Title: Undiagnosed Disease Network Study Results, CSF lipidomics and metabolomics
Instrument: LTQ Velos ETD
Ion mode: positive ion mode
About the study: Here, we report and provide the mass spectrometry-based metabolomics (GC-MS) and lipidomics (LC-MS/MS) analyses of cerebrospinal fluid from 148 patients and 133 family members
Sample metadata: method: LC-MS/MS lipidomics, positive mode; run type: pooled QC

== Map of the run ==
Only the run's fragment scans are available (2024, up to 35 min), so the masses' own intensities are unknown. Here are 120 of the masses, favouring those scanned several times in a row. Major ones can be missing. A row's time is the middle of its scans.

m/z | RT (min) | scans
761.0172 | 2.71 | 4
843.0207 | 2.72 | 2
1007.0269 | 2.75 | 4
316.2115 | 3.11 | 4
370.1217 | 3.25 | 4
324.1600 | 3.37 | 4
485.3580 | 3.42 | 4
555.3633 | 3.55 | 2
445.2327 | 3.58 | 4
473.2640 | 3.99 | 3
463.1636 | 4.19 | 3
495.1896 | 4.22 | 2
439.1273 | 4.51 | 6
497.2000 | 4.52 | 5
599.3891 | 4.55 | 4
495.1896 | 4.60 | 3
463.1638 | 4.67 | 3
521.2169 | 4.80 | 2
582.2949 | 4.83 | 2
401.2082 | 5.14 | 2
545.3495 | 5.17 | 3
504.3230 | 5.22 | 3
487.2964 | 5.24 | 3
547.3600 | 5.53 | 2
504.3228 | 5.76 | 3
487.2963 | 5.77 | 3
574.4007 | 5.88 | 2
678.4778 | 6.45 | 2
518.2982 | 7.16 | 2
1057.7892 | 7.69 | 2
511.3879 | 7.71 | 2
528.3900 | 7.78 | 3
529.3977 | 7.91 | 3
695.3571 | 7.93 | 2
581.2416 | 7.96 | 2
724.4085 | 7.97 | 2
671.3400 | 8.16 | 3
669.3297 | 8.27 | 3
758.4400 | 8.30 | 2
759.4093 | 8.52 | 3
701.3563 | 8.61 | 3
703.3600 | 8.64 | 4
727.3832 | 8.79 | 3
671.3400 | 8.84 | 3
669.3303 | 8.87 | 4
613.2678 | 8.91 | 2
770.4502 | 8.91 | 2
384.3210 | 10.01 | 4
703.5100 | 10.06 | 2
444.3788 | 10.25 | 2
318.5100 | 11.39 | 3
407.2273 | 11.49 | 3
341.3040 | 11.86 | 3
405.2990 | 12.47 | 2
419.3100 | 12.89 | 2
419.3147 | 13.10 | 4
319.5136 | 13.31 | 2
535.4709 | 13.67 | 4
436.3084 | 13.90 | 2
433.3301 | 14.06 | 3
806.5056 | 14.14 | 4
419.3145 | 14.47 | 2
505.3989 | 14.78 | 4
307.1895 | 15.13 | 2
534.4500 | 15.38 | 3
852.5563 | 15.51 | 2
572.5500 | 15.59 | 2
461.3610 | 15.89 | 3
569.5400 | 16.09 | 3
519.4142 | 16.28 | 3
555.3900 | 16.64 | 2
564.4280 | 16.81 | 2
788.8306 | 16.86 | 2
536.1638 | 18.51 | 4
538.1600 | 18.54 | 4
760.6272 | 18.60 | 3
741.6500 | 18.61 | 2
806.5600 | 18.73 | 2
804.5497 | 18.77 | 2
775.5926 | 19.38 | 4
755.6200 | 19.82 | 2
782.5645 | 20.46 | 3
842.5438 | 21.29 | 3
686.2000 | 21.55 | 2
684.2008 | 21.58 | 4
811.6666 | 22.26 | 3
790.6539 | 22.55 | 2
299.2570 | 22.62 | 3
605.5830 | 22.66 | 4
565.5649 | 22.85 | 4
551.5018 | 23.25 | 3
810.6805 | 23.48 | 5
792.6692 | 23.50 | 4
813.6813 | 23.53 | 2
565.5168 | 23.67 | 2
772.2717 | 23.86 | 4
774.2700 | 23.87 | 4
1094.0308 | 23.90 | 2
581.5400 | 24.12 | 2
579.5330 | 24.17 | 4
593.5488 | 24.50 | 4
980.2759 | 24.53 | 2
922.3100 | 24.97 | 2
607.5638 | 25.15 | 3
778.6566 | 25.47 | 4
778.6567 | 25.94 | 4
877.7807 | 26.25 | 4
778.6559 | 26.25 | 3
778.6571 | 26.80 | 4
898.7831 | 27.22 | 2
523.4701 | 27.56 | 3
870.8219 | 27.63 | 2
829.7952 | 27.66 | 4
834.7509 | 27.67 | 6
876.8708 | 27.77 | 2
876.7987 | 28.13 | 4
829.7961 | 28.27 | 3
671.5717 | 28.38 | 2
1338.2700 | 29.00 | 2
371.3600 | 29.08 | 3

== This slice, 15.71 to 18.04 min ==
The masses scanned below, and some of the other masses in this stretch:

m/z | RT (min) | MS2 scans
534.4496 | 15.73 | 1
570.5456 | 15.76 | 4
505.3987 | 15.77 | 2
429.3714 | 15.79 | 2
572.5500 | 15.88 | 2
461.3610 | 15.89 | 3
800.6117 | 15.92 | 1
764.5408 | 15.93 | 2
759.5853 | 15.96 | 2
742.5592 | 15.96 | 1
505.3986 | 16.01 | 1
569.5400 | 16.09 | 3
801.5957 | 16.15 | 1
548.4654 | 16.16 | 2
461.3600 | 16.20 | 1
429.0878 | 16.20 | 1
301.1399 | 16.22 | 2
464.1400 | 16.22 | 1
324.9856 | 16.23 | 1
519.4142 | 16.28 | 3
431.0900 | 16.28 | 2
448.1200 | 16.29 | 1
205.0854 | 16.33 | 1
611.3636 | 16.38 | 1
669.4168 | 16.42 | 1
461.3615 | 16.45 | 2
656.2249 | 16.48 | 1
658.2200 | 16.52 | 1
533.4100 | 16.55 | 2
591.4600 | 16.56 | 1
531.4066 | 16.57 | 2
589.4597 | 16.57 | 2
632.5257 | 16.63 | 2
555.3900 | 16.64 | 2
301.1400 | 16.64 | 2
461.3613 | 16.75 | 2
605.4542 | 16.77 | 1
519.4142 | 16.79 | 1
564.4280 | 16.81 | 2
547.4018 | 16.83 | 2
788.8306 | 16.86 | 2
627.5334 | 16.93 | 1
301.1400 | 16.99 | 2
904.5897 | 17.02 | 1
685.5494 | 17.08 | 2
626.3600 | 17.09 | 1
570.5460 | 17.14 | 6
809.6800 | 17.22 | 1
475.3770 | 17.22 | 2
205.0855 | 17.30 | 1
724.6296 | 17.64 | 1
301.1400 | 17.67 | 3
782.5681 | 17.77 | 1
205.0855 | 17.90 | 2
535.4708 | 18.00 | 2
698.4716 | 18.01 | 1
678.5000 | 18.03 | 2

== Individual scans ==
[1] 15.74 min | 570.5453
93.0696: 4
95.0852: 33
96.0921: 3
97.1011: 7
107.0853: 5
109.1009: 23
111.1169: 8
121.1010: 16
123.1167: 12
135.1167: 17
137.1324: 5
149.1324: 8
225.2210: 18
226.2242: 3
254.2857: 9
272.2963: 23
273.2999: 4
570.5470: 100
By mass alone: 135.1167 C10H15+, 123.1167 C9H15+, 121.1010 C9H13+, 109.1009 C8H13+, 95.0852 C7H11+. No formula scored well. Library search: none.

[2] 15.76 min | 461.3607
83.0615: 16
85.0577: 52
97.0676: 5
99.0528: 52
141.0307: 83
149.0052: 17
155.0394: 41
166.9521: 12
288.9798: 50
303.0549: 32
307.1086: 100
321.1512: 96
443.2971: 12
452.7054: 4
Ion formula probably C29H49O4+. This scan alone may not settle the call. Much of the strong signal is not assigned to this ion.

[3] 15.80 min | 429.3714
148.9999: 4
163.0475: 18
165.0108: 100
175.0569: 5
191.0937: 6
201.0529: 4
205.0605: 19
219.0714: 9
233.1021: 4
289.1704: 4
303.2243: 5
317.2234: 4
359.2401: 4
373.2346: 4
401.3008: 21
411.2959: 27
Ion formula C29H49O2+; adduct and structure open. This scan alone may not settle the call. Much of the strong signal is not assigned to this ion.

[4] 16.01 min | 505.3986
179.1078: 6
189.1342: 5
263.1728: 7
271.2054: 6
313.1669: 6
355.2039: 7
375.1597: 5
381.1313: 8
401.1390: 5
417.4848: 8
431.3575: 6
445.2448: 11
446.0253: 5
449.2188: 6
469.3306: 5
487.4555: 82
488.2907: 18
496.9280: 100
Ion formula probably C30H53N2O4+. This scan alone may not settle the call. Much of the strong signal is not assigned to this ion.

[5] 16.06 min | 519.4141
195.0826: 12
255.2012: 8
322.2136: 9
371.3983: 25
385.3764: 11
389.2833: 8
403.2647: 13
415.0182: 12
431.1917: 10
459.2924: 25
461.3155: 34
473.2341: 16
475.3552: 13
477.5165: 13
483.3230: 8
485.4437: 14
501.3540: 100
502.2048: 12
Ion formula probably C31H55N2O4+. This scan alone may not settle the call. Much of the strong signal is not assigned to this ion.

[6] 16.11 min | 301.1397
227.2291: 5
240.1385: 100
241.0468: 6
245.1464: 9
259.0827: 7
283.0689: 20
Ion formula probably C16H22NaO4+. This ion alone may not settle the call.

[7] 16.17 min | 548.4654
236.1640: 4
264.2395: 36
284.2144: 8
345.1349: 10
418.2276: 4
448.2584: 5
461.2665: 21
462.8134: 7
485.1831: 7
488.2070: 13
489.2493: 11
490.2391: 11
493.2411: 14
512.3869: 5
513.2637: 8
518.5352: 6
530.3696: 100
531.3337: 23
Ion formula C34H62NO4+; adduct and structure open. This scan alone may not settle the call. Much of the strong signal is not assigned to this ion.

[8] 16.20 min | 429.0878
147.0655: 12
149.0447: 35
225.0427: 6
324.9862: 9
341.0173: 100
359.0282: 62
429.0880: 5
Likely siloxane background ion. Confidence 0.95.

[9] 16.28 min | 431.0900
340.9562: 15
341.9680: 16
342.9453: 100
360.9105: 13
Likely inorganic or metal-containing ion. This scan alone may not settle the call. Confidence 0.58.

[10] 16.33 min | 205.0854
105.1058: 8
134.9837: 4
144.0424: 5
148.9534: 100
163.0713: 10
Ion formula C12H13O3+; adduct and structure open. This scan alone may not settle the call. Much of the strong signal is not assigned to this ion.

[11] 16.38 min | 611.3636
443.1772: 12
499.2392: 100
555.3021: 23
Mass differences fit C4H8 to 555.3021. Assigned product ions: 555.3021 C36H44O3P+, 499.2392 C32H36O3P+, 443.1772 C28H28O3P+. Ion formula probably C40H52O3P+. Confidence 0.66. Class: Benzene and substituted derivatives.
Structure candidates for C40H51O3P [M+H]+, most likely first: CC(C)(C)c1ccc(OP(Oc2ccc(-c3ccccc3)cc2)Oc2ccc(C(C)(C)C)cc2C(C)(C)C)c(C(C)(C)C)c1 (in silico) 0.10; none of these 0.90

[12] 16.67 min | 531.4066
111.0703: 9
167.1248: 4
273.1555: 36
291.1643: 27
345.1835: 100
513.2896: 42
Ion formula probably C30H59O5S+. This scan alone may not settle the call. Much of the strong signal is not assigned to this ion.

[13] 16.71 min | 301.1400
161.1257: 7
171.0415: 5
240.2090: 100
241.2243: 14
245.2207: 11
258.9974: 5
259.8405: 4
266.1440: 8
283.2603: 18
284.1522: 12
Ion formula C16H22NaO4+; adduct and structure open. This ion alone may not settle the call.

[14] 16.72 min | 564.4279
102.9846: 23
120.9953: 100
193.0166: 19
Assigned product ions: 193.0166 C6H9O5S+, 120.9953 C3H5O3S+, 102.9846 C3H3O2S+. Ion formula C30H62NO6S+; adduct and structure open. Confidence 0.92.

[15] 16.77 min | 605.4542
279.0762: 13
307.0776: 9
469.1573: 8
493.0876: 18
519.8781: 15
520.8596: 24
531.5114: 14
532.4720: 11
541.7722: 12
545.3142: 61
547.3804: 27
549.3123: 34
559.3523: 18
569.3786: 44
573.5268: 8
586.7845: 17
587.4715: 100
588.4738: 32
Ion formula probably C40H61O4+. This scan alone may not settle the call. Much of the strong signal is not assigned to this ion.

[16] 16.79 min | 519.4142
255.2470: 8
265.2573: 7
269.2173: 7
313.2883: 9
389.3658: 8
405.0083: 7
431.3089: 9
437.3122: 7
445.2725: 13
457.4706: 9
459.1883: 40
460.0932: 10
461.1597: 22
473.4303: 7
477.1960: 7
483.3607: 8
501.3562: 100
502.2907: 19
Ion formula probably C31H55N2O4+. This scan alone may not settle the call. Much of the strong signal is not assigned to this ion.

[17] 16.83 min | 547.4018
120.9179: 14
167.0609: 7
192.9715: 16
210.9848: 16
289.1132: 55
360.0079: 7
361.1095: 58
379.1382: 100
Ion formula probably C30H59O6S+. This scan alone may not settle the call. Much of the strong signal is not assigned to this ion.

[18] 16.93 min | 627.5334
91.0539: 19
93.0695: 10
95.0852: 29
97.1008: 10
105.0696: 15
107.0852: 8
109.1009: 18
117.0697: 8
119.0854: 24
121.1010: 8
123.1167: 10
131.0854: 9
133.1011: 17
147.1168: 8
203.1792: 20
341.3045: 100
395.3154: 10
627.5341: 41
Ion formula probably C41H71O4+.

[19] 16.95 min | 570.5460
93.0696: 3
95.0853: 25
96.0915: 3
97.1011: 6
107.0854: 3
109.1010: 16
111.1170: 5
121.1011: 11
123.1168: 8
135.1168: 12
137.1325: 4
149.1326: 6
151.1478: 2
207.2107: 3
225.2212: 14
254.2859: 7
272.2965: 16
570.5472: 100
By mass alone: 135.1168 C10H15+, 123.1168 C9H15+, 121.1011 C9H13+, 109.1010 C8H13+, 95.0853 C7H11+. No formula scored well. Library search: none.

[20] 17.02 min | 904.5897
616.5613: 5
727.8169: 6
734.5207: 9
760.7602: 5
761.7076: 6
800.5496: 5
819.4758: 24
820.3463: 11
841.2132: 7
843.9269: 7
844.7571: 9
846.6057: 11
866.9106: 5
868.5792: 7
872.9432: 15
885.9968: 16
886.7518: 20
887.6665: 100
Ion formula probably C47H87NO13P+. Much of the strong signal is not assigned to this ion.

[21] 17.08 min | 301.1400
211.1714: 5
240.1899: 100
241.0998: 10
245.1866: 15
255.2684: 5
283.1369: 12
Ion formula C16H22NaO4+; adduct and structure open. This ion alone may not settle the call.

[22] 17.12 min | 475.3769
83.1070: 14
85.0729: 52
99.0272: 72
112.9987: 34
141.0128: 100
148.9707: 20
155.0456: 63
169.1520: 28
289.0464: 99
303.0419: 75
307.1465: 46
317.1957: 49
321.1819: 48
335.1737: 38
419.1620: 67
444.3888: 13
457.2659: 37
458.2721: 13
Ion formula probably C30H51O4+. This scan alone may not settle the call. Much of the strong signal is not assigned to this ion.

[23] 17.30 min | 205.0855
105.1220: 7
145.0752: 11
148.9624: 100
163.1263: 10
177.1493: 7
Ion formula probably C12H13O3+. This scan alone may not settle the call. Much of the strong signal is not assigned to this ion.

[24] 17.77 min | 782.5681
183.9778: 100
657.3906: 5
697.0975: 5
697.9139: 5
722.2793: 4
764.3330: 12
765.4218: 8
Ion formula probably C44H81NO8P+.

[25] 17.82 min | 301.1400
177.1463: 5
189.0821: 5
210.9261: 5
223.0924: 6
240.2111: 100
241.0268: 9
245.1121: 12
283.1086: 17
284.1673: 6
Ion formula C16H22NaO4+; adduct and structure open. This ion alone may not settle the call.

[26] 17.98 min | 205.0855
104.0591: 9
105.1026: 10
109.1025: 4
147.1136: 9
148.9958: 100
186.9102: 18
Ion formula probably C12H13O3+. This scan alone may not settle the call. Much of the strong signal is not assigned to this ion.

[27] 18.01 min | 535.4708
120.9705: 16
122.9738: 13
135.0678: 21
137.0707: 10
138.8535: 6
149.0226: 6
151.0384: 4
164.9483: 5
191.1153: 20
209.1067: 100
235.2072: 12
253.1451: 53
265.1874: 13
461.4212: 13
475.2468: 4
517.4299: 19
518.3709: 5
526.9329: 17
Ion formula C34H63O4+; adduct and structure open. This scan alone may not settle the call.

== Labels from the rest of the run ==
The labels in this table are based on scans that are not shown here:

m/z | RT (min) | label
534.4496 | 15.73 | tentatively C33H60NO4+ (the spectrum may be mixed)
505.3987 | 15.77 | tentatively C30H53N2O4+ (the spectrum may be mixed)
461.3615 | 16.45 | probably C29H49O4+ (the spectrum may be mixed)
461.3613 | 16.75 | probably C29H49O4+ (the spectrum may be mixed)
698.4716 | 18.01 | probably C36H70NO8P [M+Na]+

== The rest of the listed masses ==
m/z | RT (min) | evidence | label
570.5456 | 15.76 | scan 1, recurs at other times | unlabelled (perhaps background, or a peak's tail)
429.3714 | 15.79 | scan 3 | probably C29H49O2+ (the spectrum may be mixed)
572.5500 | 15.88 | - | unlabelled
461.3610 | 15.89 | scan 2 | tentatively C29H49O4+ (the spectrum may be mixed)
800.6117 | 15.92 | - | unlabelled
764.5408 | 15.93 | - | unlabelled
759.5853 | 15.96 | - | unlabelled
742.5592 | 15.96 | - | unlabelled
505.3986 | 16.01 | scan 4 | tentatively C30H53N2O4+ (the spectrum may be mixed)
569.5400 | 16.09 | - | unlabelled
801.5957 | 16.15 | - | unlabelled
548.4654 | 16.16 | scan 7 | probably C34H62NO4+ (the spectrum may be mixed)
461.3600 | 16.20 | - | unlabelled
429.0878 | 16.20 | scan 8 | probably a siloxane background ion
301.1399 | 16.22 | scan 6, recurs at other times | tentatively C16H22NaO4+ (perhaps background, or a peak's tail)
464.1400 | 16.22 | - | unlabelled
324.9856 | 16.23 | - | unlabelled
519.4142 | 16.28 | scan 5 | tentatively C31H55N2O4+ (the spectrum may be mixed)
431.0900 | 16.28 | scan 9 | probably an inorganic or metal-containing ion
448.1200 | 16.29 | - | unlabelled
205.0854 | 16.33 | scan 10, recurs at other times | probably C12H13O3+ (the spectrum may be mixed) (perhaps background, or a peak's tail)
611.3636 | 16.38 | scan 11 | tentatively C40H52O3P+
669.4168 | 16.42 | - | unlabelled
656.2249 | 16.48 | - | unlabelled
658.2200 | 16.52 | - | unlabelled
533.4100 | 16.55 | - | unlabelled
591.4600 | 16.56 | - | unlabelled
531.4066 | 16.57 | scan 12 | tentatively C30H59O5S+ (the spectrum may be mixed)
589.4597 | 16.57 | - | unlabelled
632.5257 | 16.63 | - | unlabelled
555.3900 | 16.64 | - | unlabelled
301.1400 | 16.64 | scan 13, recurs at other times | probably C16H22NaO4+ (perhaps background, or a peak's tail)
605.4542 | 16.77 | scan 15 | tentatively C40H61O4+ (the spectrum may be mixed)
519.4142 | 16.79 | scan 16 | tentatively C31H55N2O4+ (the spectrum may be mixed)
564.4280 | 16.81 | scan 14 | C30H62NO6S+
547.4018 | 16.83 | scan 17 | tentatively C30H59O6S+ (the spectrum may be mixed)
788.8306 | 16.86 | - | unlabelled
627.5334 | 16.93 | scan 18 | tentatively C41H71O4+
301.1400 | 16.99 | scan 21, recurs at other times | probably C16H22NaO4+ (perhaps background, or a peak's tail)
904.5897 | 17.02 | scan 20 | tentatively C47H87NO13P+ (the spectrum may be mixed)
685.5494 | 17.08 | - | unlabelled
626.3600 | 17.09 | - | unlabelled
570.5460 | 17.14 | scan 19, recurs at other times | unlabelled (perhaps background, or a peak's tail)
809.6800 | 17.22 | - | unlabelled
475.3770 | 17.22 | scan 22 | tentatively C30H51O4+ (the spectrum may be mixed)
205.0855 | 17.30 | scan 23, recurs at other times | tentatively C12H13O3+ (the spectrum may be mixed) (perhaps background, or a peak's tail)
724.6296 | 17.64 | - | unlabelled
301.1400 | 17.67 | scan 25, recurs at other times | probably C16H22NaO4+ (perhaps background, or a peak's tail)
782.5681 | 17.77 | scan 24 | tentatively C44H81NO8P+
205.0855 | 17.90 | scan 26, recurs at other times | tentatively C12H13O3+ (the spectrum may be mixed) (perhaps background, or a peak's tail)
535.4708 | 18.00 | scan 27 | probably C34H63O4+
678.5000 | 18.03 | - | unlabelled